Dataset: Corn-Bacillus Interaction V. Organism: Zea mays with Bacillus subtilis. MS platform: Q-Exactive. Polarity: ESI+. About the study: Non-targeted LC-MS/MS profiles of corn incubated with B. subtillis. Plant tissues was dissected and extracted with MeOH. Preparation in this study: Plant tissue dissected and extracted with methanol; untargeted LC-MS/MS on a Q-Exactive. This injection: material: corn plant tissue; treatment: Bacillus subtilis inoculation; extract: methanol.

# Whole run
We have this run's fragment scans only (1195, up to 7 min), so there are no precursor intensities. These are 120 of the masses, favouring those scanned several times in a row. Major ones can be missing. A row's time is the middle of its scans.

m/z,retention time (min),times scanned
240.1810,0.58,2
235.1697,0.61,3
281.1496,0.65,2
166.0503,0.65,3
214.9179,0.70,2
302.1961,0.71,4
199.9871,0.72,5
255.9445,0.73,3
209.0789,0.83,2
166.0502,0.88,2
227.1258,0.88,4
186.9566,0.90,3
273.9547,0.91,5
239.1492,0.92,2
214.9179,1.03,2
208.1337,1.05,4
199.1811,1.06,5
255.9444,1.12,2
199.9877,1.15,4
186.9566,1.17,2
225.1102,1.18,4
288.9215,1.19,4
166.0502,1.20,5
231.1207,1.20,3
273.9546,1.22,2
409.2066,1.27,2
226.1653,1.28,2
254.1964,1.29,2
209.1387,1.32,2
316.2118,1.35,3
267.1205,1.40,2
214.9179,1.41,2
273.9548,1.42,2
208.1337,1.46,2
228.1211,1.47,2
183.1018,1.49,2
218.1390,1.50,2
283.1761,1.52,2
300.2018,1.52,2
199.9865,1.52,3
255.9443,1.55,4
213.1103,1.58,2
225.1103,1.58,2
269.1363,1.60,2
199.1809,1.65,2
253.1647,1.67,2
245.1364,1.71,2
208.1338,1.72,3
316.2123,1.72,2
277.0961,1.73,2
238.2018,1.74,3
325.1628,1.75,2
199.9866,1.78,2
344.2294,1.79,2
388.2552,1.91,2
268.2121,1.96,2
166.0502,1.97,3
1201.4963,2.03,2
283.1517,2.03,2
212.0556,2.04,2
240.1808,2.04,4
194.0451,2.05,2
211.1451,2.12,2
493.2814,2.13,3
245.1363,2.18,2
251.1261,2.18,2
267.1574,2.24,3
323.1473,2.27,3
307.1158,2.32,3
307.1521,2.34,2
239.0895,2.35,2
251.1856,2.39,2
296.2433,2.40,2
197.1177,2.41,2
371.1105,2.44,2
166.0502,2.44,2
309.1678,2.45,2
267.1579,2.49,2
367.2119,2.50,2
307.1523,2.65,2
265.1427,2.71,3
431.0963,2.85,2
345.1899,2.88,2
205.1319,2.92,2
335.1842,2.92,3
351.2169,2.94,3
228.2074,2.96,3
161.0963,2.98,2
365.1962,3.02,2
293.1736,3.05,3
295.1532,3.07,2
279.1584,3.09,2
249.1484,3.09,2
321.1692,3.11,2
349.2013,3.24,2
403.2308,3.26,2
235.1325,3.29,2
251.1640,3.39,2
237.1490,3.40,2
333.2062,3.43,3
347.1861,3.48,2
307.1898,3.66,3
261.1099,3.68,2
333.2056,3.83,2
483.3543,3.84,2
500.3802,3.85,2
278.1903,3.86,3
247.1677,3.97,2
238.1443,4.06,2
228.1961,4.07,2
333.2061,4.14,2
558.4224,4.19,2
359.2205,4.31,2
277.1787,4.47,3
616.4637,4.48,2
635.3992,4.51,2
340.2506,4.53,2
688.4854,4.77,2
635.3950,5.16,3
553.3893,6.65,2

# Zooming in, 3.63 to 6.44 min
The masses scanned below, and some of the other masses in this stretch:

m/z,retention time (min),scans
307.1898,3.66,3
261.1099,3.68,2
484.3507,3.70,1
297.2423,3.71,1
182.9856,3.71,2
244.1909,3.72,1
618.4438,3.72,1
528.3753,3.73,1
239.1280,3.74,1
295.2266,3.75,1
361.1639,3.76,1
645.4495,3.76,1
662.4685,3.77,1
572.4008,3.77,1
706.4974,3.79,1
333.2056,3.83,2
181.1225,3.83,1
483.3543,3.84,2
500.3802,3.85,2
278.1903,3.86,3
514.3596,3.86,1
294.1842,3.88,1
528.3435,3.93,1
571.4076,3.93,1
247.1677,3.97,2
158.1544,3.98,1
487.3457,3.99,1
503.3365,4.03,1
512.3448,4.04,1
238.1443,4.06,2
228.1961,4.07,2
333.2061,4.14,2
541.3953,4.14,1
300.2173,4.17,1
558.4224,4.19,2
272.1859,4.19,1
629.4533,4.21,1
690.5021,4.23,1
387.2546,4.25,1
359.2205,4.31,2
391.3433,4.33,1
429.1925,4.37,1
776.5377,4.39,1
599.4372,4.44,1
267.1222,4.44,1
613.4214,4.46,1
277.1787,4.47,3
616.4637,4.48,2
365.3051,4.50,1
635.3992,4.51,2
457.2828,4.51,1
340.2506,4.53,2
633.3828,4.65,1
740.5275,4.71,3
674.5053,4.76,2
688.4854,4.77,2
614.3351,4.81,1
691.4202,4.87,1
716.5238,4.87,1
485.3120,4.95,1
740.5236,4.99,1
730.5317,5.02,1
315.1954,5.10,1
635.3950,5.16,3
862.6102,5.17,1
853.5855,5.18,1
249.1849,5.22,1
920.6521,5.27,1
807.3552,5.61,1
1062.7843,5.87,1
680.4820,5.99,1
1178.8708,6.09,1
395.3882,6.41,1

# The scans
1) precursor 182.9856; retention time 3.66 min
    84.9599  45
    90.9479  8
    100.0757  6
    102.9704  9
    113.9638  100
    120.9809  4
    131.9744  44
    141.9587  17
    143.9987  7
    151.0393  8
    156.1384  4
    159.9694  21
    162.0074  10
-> Reads as inorganic or metal-containing ion. (p = 0.80)

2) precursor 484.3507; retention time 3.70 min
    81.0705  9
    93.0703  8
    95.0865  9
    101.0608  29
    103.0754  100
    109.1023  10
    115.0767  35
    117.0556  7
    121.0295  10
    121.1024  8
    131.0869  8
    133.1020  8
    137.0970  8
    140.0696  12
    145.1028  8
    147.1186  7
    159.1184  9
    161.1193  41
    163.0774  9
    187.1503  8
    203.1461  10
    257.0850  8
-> By mass alone: 103.0754 C5H11O2+, 93.0703 C7H9+, 81.0705 C6H9+.

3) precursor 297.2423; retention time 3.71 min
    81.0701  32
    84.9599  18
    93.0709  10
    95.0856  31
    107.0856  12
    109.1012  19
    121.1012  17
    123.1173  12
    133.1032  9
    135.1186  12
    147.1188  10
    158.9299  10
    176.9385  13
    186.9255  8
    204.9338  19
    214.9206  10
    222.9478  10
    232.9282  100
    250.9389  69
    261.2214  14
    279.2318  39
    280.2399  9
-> Composition C18H33O3+; not identified further. Much of the strong signal is not assigned to this ion.

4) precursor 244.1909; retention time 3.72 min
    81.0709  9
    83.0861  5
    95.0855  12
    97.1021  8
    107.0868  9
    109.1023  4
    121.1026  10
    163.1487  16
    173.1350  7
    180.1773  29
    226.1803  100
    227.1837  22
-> [M+H]+ of C13H25NO3: N-Undecanoylglycine, CCCCCCCCCCC(=O)NCC(=O)O, or an isomer much like it. This scan alone may not settle the call. (p = 0.93).
Peak assignments: 81.0709: C6H9+ (C7H17NO3 lost) | 83.0861: C6H11+ (C7H15NO3 lost) | 95.0855: C7H11+ (C6H15NO3 lost) | 97.1021: C7H13+ (C6H13NO3 lost) | 163.1487: C12H19+ | 226.1803: C13H24NO2+ (H2O lost)

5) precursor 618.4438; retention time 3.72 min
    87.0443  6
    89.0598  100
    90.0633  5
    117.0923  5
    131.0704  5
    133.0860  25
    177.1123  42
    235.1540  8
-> Ion C29H64NO12+, likely [M+NH4]+ of C29H60O12; structure open. (p = 0.89). Class: Organooxygen compounds.
Peak assignments: 87.0443: C4H7O2+ | 89.0598: C4H9O2+ | 131.0704: C6H11O3+ | 133.0860: C6H13O3+ | 177.1123: C8H17O4+ | 235.1540: C11H23O5+
Possible structures for C29H60O12 [M+NH4]+ (probability): 10% CC(CO)OCC(C)OCC(C)OCC(C)OCC(C)OCC(C)OCC(C)OCCOCCOCCOCCO (in silico) | 90% none of these

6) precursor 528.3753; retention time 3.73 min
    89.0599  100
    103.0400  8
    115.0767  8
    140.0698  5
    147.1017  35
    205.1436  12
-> By mass alone: 147.1017 C7H15O3+, 89.0599 C4H9O2+. Commonly read as 89.0599 (polyethylene glycol unit), though other structures fit.

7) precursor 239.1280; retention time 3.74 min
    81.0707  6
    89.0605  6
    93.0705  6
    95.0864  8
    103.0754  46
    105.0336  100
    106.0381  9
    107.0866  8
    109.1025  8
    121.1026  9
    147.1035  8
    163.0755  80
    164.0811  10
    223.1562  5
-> Ion C13H19O4+, likely [M+H]+ of C13H18O4; structure open. (p = 0.84).
Peak assignments: 81.0707: C6H9+ (C7H10O4 lost) | 89.0605: C4H9O2+ (C9H10O2 lost) | 93.0705: C7H9+ (C6H10O4 lost) | 95.0864: C7H11+ (C6H8O4 lost) | 103.0754: C5H11O2+ (C8H8O2 lost) | 105.0336: C7H5O+ (C6H14O3 lost) | 163.0755: C10H11O2+ (C3H8O2 lost)
Possible structures for C13H18O4 [M+H]+ (probability): 15% 1-(2-hydroxypropoxy)propan-2-yl benzoate, CC(O)COCC(C)OC(=O)c1ccccc1 | 3% [(4S,5S)-4,5-dihydroxyhexan-2-yl] benzoate, CC(CC(O)C(C)O)OC(=O)c1ccccc1 | 82% none of these

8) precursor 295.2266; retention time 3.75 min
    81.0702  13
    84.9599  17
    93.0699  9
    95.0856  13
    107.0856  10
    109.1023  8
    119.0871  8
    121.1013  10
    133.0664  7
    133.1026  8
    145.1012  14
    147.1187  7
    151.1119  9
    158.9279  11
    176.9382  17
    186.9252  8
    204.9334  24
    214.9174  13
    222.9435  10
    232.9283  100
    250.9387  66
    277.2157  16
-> Best ion formula, uncertain: C18H31O3+. Much of the strong signal is not assigned to this ion.

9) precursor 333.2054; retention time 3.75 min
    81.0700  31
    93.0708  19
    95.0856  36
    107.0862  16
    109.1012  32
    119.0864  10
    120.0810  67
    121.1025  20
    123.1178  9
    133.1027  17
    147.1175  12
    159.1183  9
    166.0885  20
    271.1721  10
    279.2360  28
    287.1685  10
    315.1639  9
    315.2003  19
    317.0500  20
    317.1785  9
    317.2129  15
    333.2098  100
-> By mass alone: 147.1175 C11H15+, 120.0810 C8H10N+, 109.1012 C8H13+, 107.0862 C8H11+, 95.0856 C7H11+, 81.0700 C6H9+. Commonly read as 120.0810 (phenylalanine immonium), though other structures fit.

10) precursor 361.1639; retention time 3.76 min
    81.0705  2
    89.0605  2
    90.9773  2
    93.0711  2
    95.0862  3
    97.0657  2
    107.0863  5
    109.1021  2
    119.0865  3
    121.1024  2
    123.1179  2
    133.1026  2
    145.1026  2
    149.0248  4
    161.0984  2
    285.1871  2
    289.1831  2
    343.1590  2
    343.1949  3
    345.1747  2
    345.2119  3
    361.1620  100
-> By mass alone: 107.0863 C8H11+, 95.0862 C7H11+, 81.0705 C6H9+.

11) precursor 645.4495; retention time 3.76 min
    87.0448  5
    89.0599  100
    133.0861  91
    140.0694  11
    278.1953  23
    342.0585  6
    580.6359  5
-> By mass alone: 133.0861 C6H13O3+, 89.0599 C4H9O2+, 87.0448 C4H7O2+. Commonly read as 133.0861 (polyethylene glycol unit), 89.0599 (polyethylene glycol unit), though other structures fit.

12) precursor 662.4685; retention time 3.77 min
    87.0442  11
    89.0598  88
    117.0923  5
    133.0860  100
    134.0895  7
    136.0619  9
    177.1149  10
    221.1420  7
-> Ion C31H68NO13+, likely [M+NH4]+ of C31H64O13; structure open. (p = 0.74).
Peak assignments: 87.0442: C4H7O2+ | 89.0598: C4H9O2+ | 133.0860: C6H13O3+ | 177.1149: C11H15NO+•
Possible structures for C31H64O13 [M+NH4]+ (probability): 19% CCCCCCCOCCOCCOCCOCCOCCOCCOCCOCCOCCOCCOCCOCCO | 7% CC(CO)OCC(C)OCC(C)OCC(C)OCC(C)OCC(C)OCC(C)OCCOCCOCCOCCOCCO (in silico) | 74% none of these

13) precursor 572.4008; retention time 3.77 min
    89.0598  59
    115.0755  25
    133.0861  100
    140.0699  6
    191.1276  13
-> Composition C40H50N3+; not identified further. Another ion of the same compound would help confirm this. Much of the strong signal is not assigned to this ion.

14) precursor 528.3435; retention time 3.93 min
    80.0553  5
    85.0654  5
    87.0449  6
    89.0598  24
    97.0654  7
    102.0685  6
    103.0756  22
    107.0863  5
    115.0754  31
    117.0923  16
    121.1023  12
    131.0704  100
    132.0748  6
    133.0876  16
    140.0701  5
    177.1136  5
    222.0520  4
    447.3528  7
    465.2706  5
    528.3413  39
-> By mass alone: 131.0704 C6H11O3+, 115.0754 C6H11O2+, 107.0863 C8H11+, 103.0756 C5H11O2+, 97.0654 C6H9O+, 89.0598 C4H9O2+. Commonly read as 89.0598 (polyethylene glycol unit), though other structures fit.

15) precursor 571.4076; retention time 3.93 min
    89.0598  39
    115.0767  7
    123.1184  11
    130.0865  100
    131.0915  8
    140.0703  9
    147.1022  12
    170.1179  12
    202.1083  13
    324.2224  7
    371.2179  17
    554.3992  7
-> Best ion formula, uncertain: C28H59O11+. Another ion of the same compound would help confirm this. Much of the strong signal is not assigned to this ion.

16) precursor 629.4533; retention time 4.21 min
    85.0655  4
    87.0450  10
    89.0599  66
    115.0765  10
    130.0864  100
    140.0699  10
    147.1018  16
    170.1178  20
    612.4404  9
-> Best ion formula, uncertain: C37H61N2O6+. (p = 0.51).
Peak assignments: 85.0655: C5H9O+ | 87.0450: C4H7O2+ | 130.0864: C6H12NO2+ | 140.0699: C7H10NO2+ | 147.1018: C7H15O3+ | 170.1178: C9H16NO2+

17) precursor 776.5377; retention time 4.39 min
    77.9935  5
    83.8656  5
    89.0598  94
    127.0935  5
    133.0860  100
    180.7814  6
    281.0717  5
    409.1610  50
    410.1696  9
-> By mass alone: 133.0860 C6H13O3+, 89.0598 C4H9O2+. Commonly read as 133.0860 (polyethylene glycol unit), 89.0598 (polyethylene glycol unit), though other structures fit.

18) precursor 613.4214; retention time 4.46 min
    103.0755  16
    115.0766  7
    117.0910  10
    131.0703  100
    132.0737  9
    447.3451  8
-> By mass alone: 131.0703 C6H11O3+, 117.0910 C6H13O2+, 103.0755 C5H11O2+.

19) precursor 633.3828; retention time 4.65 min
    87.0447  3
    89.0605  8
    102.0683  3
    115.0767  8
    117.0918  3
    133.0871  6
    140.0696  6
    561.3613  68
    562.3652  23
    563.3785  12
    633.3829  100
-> Best ion formula, uncertain: C30H58NaO12+. (p = 0.51).
Peak assignments: 87.0447: C4H7O2+ | 89.0605: C4H9O2+ | 117.0918: C6H13O2+ | 633.3829: precursor

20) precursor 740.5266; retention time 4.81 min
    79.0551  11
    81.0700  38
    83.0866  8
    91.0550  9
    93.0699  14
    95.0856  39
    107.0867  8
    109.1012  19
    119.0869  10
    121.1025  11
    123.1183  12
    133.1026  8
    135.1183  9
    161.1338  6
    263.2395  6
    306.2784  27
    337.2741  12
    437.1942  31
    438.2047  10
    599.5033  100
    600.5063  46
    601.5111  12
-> Level 3: PE 36:4 | C41H74NO8P | [M+H]+.
Peak assignments: 79.0551: C6H7+ | 81.0700: C6H9+ | 91.0550: C7H7+ | 93.0699: C7H9+ | 95.0856: C7H11+ | 109.1012: C8H13+ | 306.2784: C20H36NO+ | 337.2741: C21H37O3+ | 599.5033: C39H67O4+ (C2H8NO4P lost)

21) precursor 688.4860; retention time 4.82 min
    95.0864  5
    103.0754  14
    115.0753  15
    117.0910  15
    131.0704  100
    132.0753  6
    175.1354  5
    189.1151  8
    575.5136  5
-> Ion C33H70NO13+, likely [M+NH4]+ of C33H66O13; structure open. (p = 0.94).
Peak assignments: 95.0864: C7H11+ | 103.0754: C5H11O2+ | 115.0753: C6H11O2+ | 117.0910: C6H13O2+ | 131.0704: C6H11O3+
Possible structures for C33H66O13 [M+NH4]+ (probability): 12% CC(O)COC(C)COC(C)COC(C)COC(C)COC(C)COC(C)COC(C)COC(C)COC(C)COC(C)C(=O)O (in silico) | 6% CC(O)COC(C)COC(C)COC(C)COC(C)COC(C)COC(C)COC(C)COC(C)COC(C)COCCC(=O)O | 82% none of these

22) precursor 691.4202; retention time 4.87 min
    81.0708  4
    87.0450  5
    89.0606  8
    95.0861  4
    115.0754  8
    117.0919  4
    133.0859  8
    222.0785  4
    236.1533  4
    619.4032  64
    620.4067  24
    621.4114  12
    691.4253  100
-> By mass alone: 133.0859 C6H13O3+, 115.0754 C6H11O2+, 95.0861 C7H11+.

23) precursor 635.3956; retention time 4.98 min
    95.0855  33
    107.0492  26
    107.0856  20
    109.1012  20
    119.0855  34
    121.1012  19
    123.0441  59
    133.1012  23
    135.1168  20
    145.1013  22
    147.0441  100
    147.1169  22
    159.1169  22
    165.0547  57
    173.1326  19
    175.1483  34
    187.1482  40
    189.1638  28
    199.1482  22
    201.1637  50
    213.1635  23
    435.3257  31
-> Ion C39H55O7+, likely [M+H]+ of C39H54O7; structure open. (p = 0.98).
Peak assignments: 95.0855: C7H11+ | 107.0492: C7H7O+ | 107.0856: C8H11+ | 109.1012: C8H13+ | 119.0855: C9H11+ | 121.1012: C9H13+ | 123.0441: C7H7O2+ | 133.1012: C10H13+ | 135.1168: C10H15+ | 145.1013: C11H13+ | 147.0441: C9H7O2+ | 147.1169: C11H15+ | 159.1169: C12H15+ | 165.0547: C9H9O3+ | 173.1326: C13H17+ | 175.1483: C13H19+ | 187.1482: C14H19+ | 189.1638: C14H21+ | 199.1482: C15H19+ | 201.1637: C15H21+ | 213.1635: C16H21+ | 435.3257: C30H43O2+

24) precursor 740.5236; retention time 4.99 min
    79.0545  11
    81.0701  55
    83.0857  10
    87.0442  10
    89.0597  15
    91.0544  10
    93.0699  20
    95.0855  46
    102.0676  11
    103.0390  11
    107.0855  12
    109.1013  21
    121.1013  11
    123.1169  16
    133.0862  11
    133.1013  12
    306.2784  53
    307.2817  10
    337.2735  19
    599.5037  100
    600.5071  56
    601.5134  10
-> Fragments are those of a phosphatidylethanolamine. Mass fits PE 36:4, C41H74NO8P, as [M+H]+.
Peak assignments: 79.0545: C6H7+ | 81.0701: C6H9+ | 83.0857: C6H11+ | 87.0442: C4H7O2+ | 91.0544: C7H7+ | 93.0699: C7H9+ | 95.0855: C7H11+ | 103.0390: C4H7O3+ | 107.0855: C8H11+ | 109.1013: C8H13+ | 121.1013: C9H13+ | 123.1169: C9H15+ | 133.1013: C10H13+ | 306.2784: C20H36NO+ | 337.2735: C21H37O3+ | 599.5037: C39H67O4+ (C2H8NO4P lost)

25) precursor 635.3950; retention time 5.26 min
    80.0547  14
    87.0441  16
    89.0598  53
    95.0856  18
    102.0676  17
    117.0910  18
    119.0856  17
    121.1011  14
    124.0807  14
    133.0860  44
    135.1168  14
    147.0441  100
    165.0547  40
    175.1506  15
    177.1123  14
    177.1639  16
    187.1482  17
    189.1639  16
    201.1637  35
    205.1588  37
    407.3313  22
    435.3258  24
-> Ion C39H55O7+, likely [M+H]+ of C39H54O7; structure open. (p = 0.99). Class: Prenol lipids.
Peak assignments: 87.0441: C4H7O2+ | 95.0856: C7H11+ | 117.0910: C6H13O2+ | 119.0856: C9H11+ | 121.1011: C9H13+ | 135.1168: C10H15+ | 147.0441: C9H7O2+ | 165.0547: C9H9O3+ | 177.1639: C13H21+ | 187.1482: C14H19+ | 189.1639: C14H21+ | 201.1637: C15H21+ | 205.1588: C14H21O+ | 407.3313: C29H43O+ | 435.3258: C30H43O2+

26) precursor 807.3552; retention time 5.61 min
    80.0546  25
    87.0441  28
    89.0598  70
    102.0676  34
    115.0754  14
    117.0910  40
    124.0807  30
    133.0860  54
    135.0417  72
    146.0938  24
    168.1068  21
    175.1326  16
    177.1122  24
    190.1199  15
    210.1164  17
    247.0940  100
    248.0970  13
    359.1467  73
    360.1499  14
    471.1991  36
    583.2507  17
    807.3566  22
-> By mass alone: 133.0860 C6H13O3+, 117.0910 C6H13O2+, 115.0754 C6H11O2+, 89.0598 C4H9O2+, 87.0441 C4H7O2+. Commonly read as 133.0860 (polyethylene glycol unit), 89.0598 (polyethylene glycol unit), though other structures fit.

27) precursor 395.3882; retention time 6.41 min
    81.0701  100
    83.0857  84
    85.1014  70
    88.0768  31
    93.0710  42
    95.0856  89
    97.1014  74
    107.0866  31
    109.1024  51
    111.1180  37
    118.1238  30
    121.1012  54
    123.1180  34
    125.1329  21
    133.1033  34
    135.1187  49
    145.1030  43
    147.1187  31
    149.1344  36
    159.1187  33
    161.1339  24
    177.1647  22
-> By mass alone: 125.1329 C9H17+, 121.1012 C9H13+, 97.1014 C7H13+, 95.0856 C7H11+, 85.1014 C6H13+, 83.0857 C6H11+, 81.0701 C6H9+.

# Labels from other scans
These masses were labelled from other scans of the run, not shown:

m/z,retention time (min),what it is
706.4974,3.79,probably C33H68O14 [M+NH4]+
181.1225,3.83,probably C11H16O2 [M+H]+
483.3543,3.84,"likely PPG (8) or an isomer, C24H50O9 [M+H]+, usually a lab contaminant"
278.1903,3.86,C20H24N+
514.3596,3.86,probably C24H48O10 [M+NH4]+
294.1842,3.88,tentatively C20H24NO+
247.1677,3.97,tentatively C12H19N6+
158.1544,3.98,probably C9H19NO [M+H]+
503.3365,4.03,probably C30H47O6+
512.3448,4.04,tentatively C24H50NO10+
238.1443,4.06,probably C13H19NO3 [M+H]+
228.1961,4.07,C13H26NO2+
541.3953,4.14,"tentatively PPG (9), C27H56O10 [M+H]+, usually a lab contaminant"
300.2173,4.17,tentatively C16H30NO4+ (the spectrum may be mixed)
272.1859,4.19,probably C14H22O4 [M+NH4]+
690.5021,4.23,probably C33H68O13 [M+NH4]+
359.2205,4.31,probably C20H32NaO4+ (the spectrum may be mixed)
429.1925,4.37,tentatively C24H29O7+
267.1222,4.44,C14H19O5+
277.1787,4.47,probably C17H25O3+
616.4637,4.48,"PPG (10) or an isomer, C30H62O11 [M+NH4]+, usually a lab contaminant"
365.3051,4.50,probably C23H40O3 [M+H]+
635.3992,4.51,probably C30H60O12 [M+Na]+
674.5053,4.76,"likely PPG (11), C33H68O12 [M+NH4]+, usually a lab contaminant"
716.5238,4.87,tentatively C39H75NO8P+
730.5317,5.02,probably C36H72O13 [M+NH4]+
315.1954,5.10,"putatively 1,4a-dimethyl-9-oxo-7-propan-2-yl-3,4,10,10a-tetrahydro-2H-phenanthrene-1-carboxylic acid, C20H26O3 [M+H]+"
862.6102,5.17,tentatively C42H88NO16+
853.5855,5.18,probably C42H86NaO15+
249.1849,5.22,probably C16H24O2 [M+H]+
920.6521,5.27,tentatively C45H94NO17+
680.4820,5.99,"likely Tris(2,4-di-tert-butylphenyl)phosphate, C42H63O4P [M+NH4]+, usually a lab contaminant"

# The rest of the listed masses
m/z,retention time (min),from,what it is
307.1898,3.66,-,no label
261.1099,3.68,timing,probably [M+Na]+ of the molecule that gives 239.1280 (C13H18O4)
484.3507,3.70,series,"probably an ethoxylated polymer, in a series with steps of C2H4O"
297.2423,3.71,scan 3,probably C18H33O3+ (the spectrum may be mixed)
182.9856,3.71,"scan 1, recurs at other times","probably an inorganic or metal-containing ion (perhaps background, or a peak's tail)"
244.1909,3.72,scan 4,"likely N-Undecanoylglycine or an isomer, C13H25NO3 [M+H]+"
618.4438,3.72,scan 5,"probably C29H60O12 [M+NH4]+, in a PEG-type series, so probably a contaminant"
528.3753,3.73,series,"probably an ethoxylated polymer, in a series with steps of C2H4O"
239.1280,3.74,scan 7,probably C13H18O4 [M+H]+
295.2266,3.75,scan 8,tentatively C18H31O3+ (the spectrum may be mixed)
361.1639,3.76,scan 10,no label
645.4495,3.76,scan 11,no label
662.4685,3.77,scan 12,"probably C31H64O13 [M+NH4]+, in a PEG-type series, so probably a contaminant"
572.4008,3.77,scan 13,probably C40H50N3+ (the spectrum may be mixed)
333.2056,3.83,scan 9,no label
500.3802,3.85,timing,"probably [M+NH4]+ of the molecule that gives 483.3543 (likely PPG (8) or an isomer), usually a lab contaminant"
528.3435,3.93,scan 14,no label
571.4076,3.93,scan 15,tentatively C28H59O11+ (the spectrum may be mixed)
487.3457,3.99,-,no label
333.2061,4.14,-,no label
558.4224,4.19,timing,"probably [M+NH4]+ of the molecule that gives 541.3953 (tentatively PPG (9)), usually a lab contaminant"
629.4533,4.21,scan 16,tentatively C37H61N2O6+
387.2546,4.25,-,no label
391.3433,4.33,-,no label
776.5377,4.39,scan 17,no label
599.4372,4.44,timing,"probably [M+H]+ of the molecule that gives 616.4637 (PPG (10) or an isomer), usually a lab contaminant"
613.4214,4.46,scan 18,no label
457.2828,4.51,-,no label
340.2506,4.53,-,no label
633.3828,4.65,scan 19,tentatively C30H58NaO12+
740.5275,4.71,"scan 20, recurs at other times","PE 36:4, C41H74NO8P [M+H]+ (perhaps background, or a peak's tail)"
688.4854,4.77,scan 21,probably C33H66O13 [M+NH4]+
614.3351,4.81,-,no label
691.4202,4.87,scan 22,no label
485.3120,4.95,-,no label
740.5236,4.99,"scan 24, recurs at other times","PE 36:4, C41H74NO8P [M+H]+ (perhaps background, or a peak's tail)"
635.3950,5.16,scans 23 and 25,probably C39H54O7 [M+H]+
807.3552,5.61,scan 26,no label
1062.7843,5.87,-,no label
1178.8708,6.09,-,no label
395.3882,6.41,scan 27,no label

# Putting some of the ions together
- At 3.74 min, 2 masses probably come from one molecule, C13H18O4: 239.1280 [M+H]+ and 261.1099 [M+Na]+.
- At 3.84 min, 2 masses probably come from one molecule, likely PPG (8) or an isomer (C24H50O9), usually a lab contaminant: 483.3543 [M+H]+ and 500.3802 [M+NH4]+.
- At 4.14 min, 2 masses probably come from one molecule, tentatively PPG (9) (C27H56O10), usually a lab contaminant: 541.3953 [M+H]+ and 558.4224 [M+NH4]+.
- At 4.48 min, 2 masses probably come from one molecule, PPG (10) or an isomer (C30H62O11), usually a lab contaminant: 616.4637 [M+NH4]+ and 599.4372 [M+H]+.